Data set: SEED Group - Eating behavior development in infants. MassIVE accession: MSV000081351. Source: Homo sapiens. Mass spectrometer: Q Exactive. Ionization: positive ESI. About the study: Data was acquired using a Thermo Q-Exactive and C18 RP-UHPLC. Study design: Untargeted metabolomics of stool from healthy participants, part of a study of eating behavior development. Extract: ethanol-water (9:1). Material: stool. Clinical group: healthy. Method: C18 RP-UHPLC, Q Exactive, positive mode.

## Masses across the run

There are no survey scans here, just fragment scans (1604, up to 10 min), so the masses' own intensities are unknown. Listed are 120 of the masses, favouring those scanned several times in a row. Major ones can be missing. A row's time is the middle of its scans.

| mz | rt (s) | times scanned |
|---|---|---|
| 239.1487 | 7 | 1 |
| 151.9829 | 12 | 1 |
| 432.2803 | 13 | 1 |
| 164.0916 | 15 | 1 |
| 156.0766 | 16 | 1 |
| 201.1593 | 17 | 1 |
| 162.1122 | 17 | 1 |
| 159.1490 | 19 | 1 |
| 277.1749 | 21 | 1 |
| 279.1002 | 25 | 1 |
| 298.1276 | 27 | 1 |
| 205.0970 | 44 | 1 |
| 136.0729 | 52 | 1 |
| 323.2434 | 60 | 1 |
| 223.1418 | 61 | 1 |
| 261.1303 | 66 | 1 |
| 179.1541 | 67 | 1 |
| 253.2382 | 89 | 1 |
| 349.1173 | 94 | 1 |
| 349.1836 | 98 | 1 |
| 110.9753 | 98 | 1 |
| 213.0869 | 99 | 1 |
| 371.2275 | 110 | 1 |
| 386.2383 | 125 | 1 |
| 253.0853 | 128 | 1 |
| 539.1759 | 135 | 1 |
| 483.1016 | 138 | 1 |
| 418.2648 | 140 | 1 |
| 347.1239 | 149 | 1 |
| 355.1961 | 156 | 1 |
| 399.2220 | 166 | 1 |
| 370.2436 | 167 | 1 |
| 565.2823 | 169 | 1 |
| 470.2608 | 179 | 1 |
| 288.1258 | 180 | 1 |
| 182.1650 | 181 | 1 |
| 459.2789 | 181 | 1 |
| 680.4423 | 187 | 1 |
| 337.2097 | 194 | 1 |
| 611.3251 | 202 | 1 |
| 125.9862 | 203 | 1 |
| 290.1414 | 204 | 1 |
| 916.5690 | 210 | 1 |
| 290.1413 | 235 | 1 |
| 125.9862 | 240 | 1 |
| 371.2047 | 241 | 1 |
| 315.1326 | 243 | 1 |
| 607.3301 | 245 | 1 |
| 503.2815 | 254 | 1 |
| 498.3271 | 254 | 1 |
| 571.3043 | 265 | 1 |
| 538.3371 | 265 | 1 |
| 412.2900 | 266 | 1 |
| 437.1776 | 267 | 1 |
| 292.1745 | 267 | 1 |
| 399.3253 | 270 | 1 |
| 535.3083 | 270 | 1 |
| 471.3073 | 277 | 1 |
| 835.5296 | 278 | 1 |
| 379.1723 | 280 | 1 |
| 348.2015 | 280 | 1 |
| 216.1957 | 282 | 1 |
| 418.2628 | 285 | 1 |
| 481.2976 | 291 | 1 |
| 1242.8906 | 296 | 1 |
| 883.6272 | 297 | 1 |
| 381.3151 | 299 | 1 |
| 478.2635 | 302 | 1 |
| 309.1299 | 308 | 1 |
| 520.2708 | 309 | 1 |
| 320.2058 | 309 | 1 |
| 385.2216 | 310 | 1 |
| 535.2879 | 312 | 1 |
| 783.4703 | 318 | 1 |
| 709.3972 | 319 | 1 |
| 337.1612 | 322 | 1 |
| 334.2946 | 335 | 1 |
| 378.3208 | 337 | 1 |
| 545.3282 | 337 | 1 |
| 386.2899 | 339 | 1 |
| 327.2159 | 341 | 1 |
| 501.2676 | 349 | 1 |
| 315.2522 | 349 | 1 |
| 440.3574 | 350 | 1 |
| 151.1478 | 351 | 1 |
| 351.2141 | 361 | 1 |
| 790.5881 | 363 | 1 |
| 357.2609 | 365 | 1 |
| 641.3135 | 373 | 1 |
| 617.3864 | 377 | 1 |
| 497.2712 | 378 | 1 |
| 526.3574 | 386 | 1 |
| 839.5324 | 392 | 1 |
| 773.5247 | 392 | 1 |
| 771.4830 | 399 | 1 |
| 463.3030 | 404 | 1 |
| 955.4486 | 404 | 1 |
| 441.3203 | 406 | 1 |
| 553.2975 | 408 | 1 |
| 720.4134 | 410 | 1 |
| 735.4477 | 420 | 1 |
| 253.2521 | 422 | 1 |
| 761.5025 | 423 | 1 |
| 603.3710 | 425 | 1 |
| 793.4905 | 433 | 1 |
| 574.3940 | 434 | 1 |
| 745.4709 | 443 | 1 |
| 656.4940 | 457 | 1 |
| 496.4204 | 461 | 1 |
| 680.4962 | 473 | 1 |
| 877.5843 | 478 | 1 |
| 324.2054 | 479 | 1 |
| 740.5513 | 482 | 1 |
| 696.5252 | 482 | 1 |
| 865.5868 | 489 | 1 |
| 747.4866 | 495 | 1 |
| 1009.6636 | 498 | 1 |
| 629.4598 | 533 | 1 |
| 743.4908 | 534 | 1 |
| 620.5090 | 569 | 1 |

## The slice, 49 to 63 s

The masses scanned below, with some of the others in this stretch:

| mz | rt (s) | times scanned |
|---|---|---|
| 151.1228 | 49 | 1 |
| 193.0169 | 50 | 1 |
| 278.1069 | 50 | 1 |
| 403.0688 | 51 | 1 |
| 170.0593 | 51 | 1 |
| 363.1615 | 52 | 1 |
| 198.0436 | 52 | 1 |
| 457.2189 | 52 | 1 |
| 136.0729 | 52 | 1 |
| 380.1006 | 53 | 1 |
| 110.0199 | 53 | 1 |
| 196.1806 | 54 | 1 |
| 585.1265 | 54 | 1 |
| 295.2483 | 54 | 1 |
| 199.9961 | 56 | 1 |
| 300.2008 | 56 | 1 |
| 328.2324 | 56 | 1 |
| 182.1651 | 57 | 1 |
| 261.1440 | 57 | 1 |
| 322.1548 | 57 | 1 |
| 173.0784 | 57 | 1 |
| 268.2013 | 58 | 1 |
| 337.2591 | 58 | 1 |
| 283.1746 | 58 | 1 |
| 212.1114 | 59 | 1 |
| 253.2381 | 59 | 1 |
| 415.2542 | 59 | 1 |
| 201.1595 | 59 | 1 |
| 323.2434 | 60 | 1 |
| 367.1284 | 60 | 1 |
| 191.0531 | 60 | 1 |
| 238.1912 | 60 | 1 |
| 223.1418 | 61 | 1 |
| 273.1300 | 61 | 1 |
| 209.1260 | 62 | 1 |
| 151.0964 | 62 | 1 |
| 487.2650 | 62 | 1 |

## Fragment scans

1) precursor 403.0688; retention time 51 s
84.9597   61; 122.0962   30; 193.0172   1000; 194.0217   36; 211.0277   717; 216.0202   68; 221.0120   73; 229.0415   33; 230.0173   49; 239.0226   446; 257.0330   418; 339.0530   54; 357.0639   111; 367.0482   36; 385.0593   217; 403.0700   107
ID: Neutral losses: H2O to 385.0593, CH2O2 to 357.0639. No confident formula. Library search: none.

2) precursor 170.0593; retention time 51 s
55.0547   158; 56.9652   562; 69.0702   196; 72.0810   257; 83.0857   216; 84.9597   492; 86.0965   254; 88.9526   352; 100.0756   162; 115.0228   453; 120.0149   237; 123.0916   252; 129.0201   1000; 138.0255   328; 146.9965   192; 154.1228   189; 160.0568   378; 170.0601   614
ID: Ion formula probably C11H8NO+. This scan alone may not settle the call. Some main peaks are unassigned, so the spectrum may be mixed.

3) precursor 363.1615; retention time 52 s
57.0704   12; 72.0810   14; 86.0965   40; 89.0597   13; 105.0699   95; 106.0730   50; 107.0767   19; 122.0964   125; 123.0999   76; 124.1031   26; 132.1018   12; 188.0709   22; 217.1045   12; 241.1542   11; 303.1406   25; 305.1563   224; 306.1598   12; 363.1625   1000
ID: Neutral losses: C2H4O2 to 303.1406. Small ions: 132.1018 C6H14NO2+, 122.0964 C8H12N+, 105.0699 C8H9+, 89.0597 C4H9O2+, 86.0965 C5H12N+, 72.0810 C4H10N+, 57.0704 C4H9+. No confident formula. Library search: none.

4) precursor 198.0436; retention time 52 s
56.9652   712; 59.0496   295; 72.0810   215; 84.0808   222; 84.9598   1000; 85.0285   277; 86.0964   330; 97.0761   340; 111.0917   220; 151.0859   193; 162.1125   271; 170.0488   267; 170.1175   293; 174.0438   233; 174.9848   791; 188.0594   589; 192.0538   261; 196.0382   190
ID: Probably not a sample metabolite as such: calcium adduct ion, CaC7H12NO3+. This scan alone may not settle the call. Estimated probability 0.79.

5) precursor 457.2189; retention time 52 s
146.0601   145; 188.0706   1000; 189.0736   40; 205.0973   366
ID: Ion formula probably C21H33N2O9+. This scan alone may not settle the call. Estimated probability 0.59.
Peaks:
m/z 146.0601 C9H8NO+
m/z 188.0706 C11H10NO2+
m/z 205.0973 C11H13N2O2+

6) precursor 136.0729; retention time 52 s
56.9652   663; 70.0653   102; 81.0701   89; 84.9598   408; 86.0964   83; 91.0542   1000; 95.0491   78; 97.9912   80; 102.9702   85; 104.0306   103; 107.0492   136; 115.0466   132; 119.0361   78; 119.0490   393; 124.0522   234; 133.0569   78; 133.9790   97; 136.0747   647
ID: The ion is C6H11NNaO+. This ion alone may not settle the call.

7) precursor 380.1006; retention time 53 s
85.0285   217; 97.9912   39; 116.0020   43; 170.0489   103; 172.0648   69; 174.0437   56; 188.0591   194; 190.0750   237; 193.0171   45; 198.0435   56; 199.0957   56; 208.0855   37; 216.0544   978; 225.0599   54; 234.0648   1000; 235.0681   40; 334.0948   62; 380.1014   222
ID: Probably not a sample metabolite as such: calcium adduct ion, CaC16H22NO7+. Estimated probability 0.53.

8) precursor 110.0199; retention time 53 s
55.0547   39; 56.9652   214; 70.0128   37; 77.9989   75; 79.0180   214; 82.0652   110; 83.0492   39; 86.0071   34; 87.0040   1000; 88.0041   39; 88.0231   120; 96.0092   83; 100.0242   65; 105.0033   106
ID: Likely inorganic or metal-containing ion. This scan alone may not settle the call. Estimated probability 0.89.

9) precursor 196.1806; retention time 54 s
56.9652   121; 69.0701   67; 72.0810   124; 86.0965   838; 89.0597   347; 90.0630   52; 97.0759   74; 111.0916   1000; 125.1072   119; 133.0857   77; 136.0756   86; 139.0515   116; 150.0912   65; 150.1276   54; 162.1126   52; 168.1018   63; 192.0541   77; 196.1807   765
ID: Ion formula probably C11H22N3+. Estimated probability 0.51.
Candidates for C11H21N3 [M+H]+, with the chance of each:
di(piperidin-1-yl)methanimine, N=C(N1CCCCC1)N1CCCCC1 0.23
other 0.77
Peaks:
m/z 69.0701 C5H9+
m/z 72.0810 C4H10N+
m/z 86.0965 C5H12N+
m/z 97.0759 C5H9N2+ (loss of C6H13N)
m/z 111.0916 C6H11N2+ (loss of C5H11N)
m/z 125.1072 C7H13N2+ (loss of C4H9N)
m/z 150.1276 C10H16N+ (loss of CH6N2)
m/z 196.1807 precursor

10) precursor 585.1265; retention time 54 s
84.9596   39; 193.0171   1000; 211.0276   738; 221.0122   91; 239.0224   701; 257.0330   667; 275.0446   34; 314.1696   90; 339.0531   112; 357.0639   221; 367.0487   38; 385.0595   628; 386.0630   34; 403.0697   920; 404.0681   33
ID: Formula candidates: C25H29O14S+, score 0.61. Top candidate: [M+H]+ of C25H28O14S. Under C25H29O14S+: assigned ions: 403.0697 C16H19O10S+, 357.0639 C15H17O8S+, 339.0531 C15H15O7S+, 257.0330 C7H13O8S+, 239.0224 C7H11O7S+, 221.0122 C7H9O6S+, 211.0276 C6H11O6S+, 193.0171 C6H9O5S+. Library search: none.

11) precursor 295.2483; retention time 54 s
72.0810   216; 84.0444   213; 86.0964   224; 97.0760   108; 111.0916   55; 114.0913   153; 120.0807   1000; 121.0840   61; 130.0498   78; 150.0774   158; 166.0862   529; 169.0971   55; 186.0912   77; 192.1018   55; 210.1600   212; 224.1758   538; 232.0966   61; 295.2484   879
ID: Small ions: 120.0807 C8H10N+, 114.0913 C6H12NO+, 111.0916 C6H11N2+, 97.0760 C5H9N2+, 86.0964 C5H12N+, 84.0444 C4H6NO+, 72.0810 C4H10N+. No confident formula. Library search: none.

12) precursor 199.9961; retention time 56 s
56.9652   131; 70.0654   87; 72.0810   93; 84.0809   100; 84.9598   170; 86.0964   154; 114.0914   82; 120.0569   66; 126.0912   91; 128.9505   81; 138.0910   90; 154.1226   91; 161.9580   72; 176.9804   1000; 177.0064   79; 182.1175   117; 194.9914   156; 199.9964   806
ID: Probably not a sample metabolite as such: iron adduct ion, FeC2H9N4O2Na+. Estimated probability 0.93.

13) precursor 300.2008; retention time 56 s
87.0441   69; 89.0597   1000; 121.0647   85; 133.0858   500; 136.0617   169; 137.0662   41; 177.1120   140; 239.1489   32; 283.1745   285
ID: [M+NH4]+ of C12H26O7: Hexaethylene glycol, OCCOCCOCCOCCOCCOCCO. Estimated probability 0.92.
Candidates for C12H26O7 [M+NH4]+, with the chance of each:
Hexaethylene glycol, OCCOCCOCCOCCOCCOCCO 0.92
other 0.08
Peaks:
m/z 87.0441 C4H7O2+
m/z 89.0597 C4H9O2+
m/z 121.0647 C8H9O+
m/z 283.1745 C12H27O7+ (loss of NH3)

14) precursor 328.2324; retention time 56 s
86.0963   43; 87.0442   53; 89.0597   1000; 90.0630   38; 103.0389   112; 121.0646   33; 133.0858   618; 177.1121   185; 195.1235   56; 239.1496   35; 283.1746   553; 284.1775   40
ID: Likely formula C14H30O7 ([M+NH4]+, ion C14H34NO7+). Estimated probability 0.88.
Candidates for C14H30O7 [M+NH4]+, with the chance of each:
CCOCCOCCOCCOCCOCCOCCO 0.54
other 0.46
Peaks:
m/z 87.0442 C4H7O2+
m/z 89.0597 C4H9O2+
m/z 103.0389 C4H7O3+
m/z 177.1121 C8H17O4+
m/z 195.1235 C8H19O5+
m/z 283.1746 C12H27O7+ (loss of C2H7N)

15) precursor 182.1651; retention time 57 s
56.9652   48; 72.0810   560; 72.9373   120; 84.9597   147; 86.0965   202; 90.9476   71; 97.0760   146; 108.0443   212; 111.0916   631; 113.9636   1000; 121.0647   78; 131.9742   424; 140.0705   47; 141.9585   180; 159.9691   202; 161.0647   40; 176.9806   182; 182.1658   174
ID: Small ions: 111.0916 C6H11N2+, 97.0760 C5H9N2+, 86.0965 C5H12N+, 72.0810 C4H10N+. No confident formula. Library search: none.

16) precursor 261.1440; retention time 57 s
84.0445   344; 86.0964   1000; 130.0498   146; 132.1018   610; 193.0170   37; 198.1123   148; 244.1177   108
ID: C11H20N2O5, seen as [M+H]+. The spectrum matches gamma-Glutamylleucine, C(N)(CCC(O)=NC(CC(C)C)C(=O)O)C(=O)O (MSI level 2). No standard was run, so an isomer is possible.
Peaks:
m/z 84.0445 C4H6NO+
m/z 86.0964 C5H12N+
m/z 130.0498 C5H8NO3+
m/z 132.1018 C6H14NO2+
m/z 198.1123 C10H16NO3+ (loss of CH5NO2)
m/z 244.1177 C11H18NO5+ (loss of NH3)

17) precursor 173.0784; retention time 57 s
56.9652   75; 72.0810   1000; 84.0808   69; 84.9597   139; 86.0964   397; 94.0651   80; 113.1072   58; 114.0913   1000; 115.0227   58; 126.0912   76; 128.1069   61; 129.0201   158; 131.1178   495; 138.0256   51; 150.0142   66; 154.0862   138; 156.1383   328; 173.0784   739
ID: Small ions: 94.0651 C6H8N+. No confident formula. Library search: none.

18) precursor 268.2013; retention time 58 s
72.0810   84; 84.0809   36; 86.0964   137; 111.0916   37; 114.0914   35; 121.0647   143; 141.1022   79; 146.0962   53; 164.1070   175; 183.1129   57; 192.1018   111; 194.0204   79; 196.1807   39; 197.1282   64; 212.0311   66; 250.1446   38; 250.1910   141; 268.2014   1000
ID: Likely formula C14H25N3O2 ([M+H]+, ion C14H26N3O2+). This scan alone may not settle the call. Estimated probability 0.72.
Peaks:
m/z 72.0810 C4H10N+
m/z 84.0809 C5H10N+
m/z 86.0964 C5H12N+
m/z 111.0916 C6H11N2+
m/z 114.0914 C6H12NO+
m/z 121.0647 C8H9O+
m/z 141.1022 C7H13N2O+
m/z 146.0962 C10H12N+
m/z 164.1070 C10H14NO+
m/z 183.1129 C9H15N2O2+ (loss of C5H11N)
m/z 196.1807 C11H22N3+ (loss of C3H4O2)
m/z 197.1282 C10H17N2O2+ (loss of C4H9N)
m/z 250.1910 C14H24N3O+ (loss of H2O)
m/z 268.2014 precursor

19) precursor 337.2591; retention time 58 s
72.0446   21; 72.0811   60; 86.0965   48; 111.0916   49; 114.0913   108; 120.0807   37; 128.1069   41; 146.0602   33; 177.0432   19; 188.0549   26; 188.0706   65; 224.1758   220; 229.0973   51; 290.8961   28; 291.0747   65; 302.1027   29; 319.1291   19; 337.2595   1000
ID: Small ions: 128.1069 C7H14NO+, 120.0807 C8H10N+, 114.0913 C6H12NO+, 111.0916 C6H11N2+, 86.0965 C5H12N+, 72.0811 C4H10N+, 72.0446 C3H6NO+. No confident formula. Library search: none.

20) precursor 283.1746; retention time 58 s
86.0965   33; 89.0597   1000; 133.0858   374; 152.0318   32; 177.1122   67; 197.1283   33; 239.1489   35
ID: Appears at about the same time as scan 13, and the two masses fit one molecule, C12H26O7, as [M+NH4]+ there and [M+H]+ here. C12H26O7, seen as [M+H]+. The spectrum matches Hexaethylene glycol, OCCOCCOCCOCCOCCOCCO (MSI level 2).
Peaks:
m/z 89.0597 C4H9O2+
m/z 177.1122 C8H17O4+
m/z 239.1489 C10H23O6+ (loss of C2H4O)

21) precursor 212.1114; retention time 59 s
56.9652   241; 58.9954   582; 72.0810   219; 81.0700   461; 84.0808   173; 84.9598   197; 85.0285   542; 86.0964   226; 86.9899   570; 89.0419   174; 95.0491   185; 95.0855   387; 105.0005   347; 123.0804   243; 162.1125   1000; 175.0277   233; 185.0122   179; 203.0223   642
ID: Small ions: 162.1125 C7H16NO3+, 123.0804 C8H11O+, 95.0855 C7H11+, 95.0491 C6H7O+, 86.0964 C5H12N+, 84.0808 C5H10N+, 81.0700 C6H9+, 72.0810 C4H10N+. No confident formula. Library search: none.

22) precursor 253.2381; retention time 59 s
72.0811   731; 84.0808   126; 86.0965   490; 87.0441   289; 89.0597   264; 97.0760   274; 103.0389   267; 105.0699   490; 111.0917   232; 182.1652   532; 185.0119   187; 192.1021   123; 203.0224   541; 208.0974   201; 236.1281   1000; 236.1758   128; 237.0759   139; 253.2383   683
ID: Small ions: 111.0917 C6H11N2+, 97.0760 C5H9N2+, 86.0965 C5H12N+, 84.0808 C5H10N+, 72.0811 C4H10N+. No confident formula. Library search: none.

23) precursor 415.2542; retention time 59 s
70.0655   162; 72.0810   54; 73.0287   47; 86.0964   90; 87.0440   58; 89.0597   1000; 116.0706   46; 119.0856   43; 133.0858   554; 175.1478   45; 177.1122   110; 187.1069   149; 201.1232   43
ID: Small ions: 89.0597 C4H9O2+, 87.0440 C4H7O2+, 86.0964 C5H12N+, 72.0810 C4H10N+, 70.0655 C4H8N+. Formula candidates: C19H35N4O6+, score 0.26. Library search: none.

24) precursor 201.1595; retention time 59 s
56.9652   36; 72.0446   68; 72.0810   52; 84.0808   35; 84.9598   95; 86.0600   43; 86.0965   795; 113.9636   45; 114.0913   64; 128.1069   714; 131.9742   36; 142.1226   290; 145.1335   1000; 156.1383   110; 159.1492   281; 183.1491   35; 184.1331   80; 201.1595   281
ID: The ion is C10H21N2O2+. Estimated probability 1.00. Class: Carboxylic acids and derivatives.
Peaks:
m/z 72.0446 C3H6NO+
m/z 72.0810 C4H10N+
m/z 86.0600 C4H8NO+
m/z 86.0965 C5H12N+
m/z 114.0913 C6H12NO+ (loss of C4H9NO)
m/z 128.1069 C7H14NO+ (loss of C3H7NO)
m/z 142.1226 C8H16NO+ (loss of C2H5NO)
m/z 145.1335 C7H17N2O+ (loss of C3H4O)
m/z 156.1383 C9H18NO+ (loss of CH3NO)
m/z 159.1492 C8H19N2O+ (loss of C2H2O)
m/z 184.1331 C10H18NO2+ (loss of NH3)
m/z 201.1595 precursor

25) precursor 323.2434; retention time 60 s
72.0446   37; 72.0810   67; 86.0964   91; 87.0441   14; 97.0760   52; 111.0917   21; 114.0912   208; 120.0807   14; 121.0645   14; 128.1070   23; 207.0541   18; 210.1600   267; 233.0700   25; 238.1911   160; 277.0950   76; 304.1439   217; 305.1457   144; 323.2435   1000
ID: Small ions: 128.1070 C7H14NO+, 121.0645 C8H9O+, 120.0807 C8H10N+, 114.0912 C6H12NO+, 111.0917 C6H11N2+, 97.0760 C5H9N2+, 87.0441 C4H7O2+, 86.0964 C5H12N+, 72.0810 C4H10N+, 72.0446 C3H6NO+. No confident formula. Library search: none.

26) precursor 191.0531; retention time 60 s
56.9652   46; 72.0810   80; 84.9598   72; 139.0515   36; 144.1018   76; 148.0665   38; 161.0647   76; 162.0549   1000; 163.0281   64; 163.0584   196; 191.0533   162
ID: [M+H]+ of C10H7NO3; best candidate, uncertain: Kynurenic acid, O=C(O)c1cc(=O)c2ccccc2[nH]1. The selected precursor is its M+1 isotope peak. Estimated probability 0.65.

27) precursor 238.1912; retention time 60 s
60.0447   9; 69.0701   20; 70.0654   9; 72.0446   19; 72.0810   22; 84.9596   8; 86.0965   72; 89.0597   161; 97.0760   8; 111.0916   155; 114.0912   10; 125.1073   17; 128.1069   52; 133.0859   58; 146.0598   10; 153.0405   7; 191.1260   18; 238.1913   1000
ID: Ion formula probably C13H24N3O+. This ion alone may not settle the call. Estimated probability 0.78.
Peaks:
m/z 60.0447 C2H6NO+
m/z 69.0701 C5H9+
m/z 70.0654 C4H8N+
m/z 72.0446 C3H6NO+
m/z 72.0810 C4H10N+
m/z 86.0965 C5H12N+
m/z 97.0760 C5H9N2+
m/z 111.0916 C6H11N2+
m/z 114.0912 C6H12NO+
m/z 125.1073 C7H13N2+
m/z 128.1069 C7H14NO+
m/z 238.1913 precursor

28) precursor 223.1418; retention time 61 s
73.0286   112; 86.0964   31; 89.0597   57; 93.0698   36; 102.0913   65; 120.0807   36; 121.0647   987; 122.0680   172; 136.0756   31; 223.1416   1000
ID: Likely formula C10H20N2O2 ([M+Na]+, ion C10H20N2NaO2+). This ion alone may not settle the call. Estimated probability 0.92.
Peaks:
m/z 73.0286 C3H5O2+
m/z 102.0913 C5H12NO+
m/z 121.0647 C8H9O+
m/z 223.1416 precursor

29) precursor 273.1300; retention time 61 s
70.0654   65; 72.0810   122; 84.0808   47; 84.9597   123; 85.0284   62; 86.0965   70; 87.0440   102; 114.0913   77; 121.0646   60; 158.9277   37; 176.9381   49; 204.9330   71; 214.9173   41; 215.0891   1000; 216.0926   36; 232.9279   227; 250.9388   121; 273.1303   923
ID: Ion formula probably C11H22NaO6+. Estimated probability 0.62.
Peaks:
m/z 85.0284 C4H5O2+
m/z 87.0440 C4H7O2+
m/z 121.0646 C8H9O+
m/z 215.0891 C8H16NaO5+ (loss of C3H6O)
m/z 273.1303 precursor

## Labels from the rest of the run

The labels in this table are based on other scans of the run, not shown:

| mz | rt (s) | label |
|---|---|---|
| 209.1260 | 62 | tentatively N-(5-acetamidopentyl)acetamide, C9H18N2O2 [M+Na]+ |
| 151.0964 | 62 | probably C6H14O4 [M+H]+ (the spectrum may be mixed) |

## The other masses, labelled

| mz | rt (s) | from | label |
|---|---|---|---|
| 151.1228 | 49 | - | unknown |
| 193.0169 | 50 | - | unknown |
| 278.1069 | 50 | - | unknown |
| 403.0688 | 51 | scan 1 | unknown |
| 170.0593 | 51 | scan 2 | tentatively C11H8NO+ (the spectrum may be mixed) |
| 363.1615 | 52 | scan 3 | unknown |
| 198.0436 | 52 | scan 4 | probably a calcium adduct ion |
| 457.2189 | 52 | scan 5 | tentatively C21H33N2O9+ |
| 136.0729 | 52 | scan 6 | probably C6H11NNaO+ |
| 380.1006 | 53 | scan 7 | probably a calcium adduct ion |
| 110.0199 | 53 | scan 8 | probably an inorganic or metal-containing ion |
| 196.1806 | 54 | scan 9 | tentatively C11H22N3+ |
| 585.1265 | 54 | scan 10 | unknown |
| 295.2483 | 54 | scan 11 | unknown |
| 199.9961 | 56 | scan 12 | probably an iron adduct ion |
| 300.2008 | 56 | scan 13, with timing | probably [M+NH4]+ of the molecule that gives 283.1746 (putatively Hexaethylene glycol), usually a lab contaminant |
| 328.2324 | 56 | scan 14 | probably C14H30O7 [M+NH4]+ |
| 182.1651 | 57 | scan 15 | unknown |
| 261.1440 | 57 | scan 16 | putatively gamma-Glutamylleucine or an isomer, C11H20N2O5 [M+H]+ |
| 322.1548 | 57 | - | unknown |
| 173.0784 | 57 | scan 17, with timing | probably [M+Na]+ of the molecule that gives 151.0964 (C6H14O4) |
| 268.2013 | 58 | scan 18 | probably C14H25N3O2 [M+H]+ |
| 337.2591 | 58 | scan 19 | unknown |
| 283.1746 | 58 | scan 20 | putatively Hexaethylene glycol, C12H26O7 [M+H]+, usually a lab contaminant |
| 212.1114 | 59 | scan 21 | unknown |
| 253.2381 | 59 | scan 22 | unknown |
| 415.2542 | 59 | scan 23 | unknown |
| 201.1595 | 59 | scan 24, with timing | probably [M+H]+ of the molecule that gives 223.1418 (C10H20N2O2) |
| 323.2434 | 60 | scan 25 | unknown |
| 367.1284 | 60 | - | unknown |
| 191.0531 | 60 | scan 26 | perhaps an isotope peak of C10H8NO3+ |
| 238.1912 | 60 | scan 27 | tentatively C13H24N3O+ |
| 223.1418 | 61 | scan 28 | probably C10H20N2O2 [M+Na]+ |
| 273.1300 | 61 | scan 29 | tentatively C11H22NaO6+ |
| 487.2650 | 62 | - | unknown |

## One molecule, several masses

- At 58 s, 2 masses probably come from one molecule, putatively Hexaethylene glycol (C12H26O7), usually a lab contaminant: 283.1746 [M+H]+ and 300.2008 [M+NH4]+.
- At 61 s, 2 masses probably come from one molecule, C10H20N2O2: 223.1418 [M+Na]+ and 201.1595 [M+H]+.
- At 62 s, 2 masses probably come from one molecule, C6H14O4: 151.0964 [M+H]+ and 173.0784 [M+Na]+.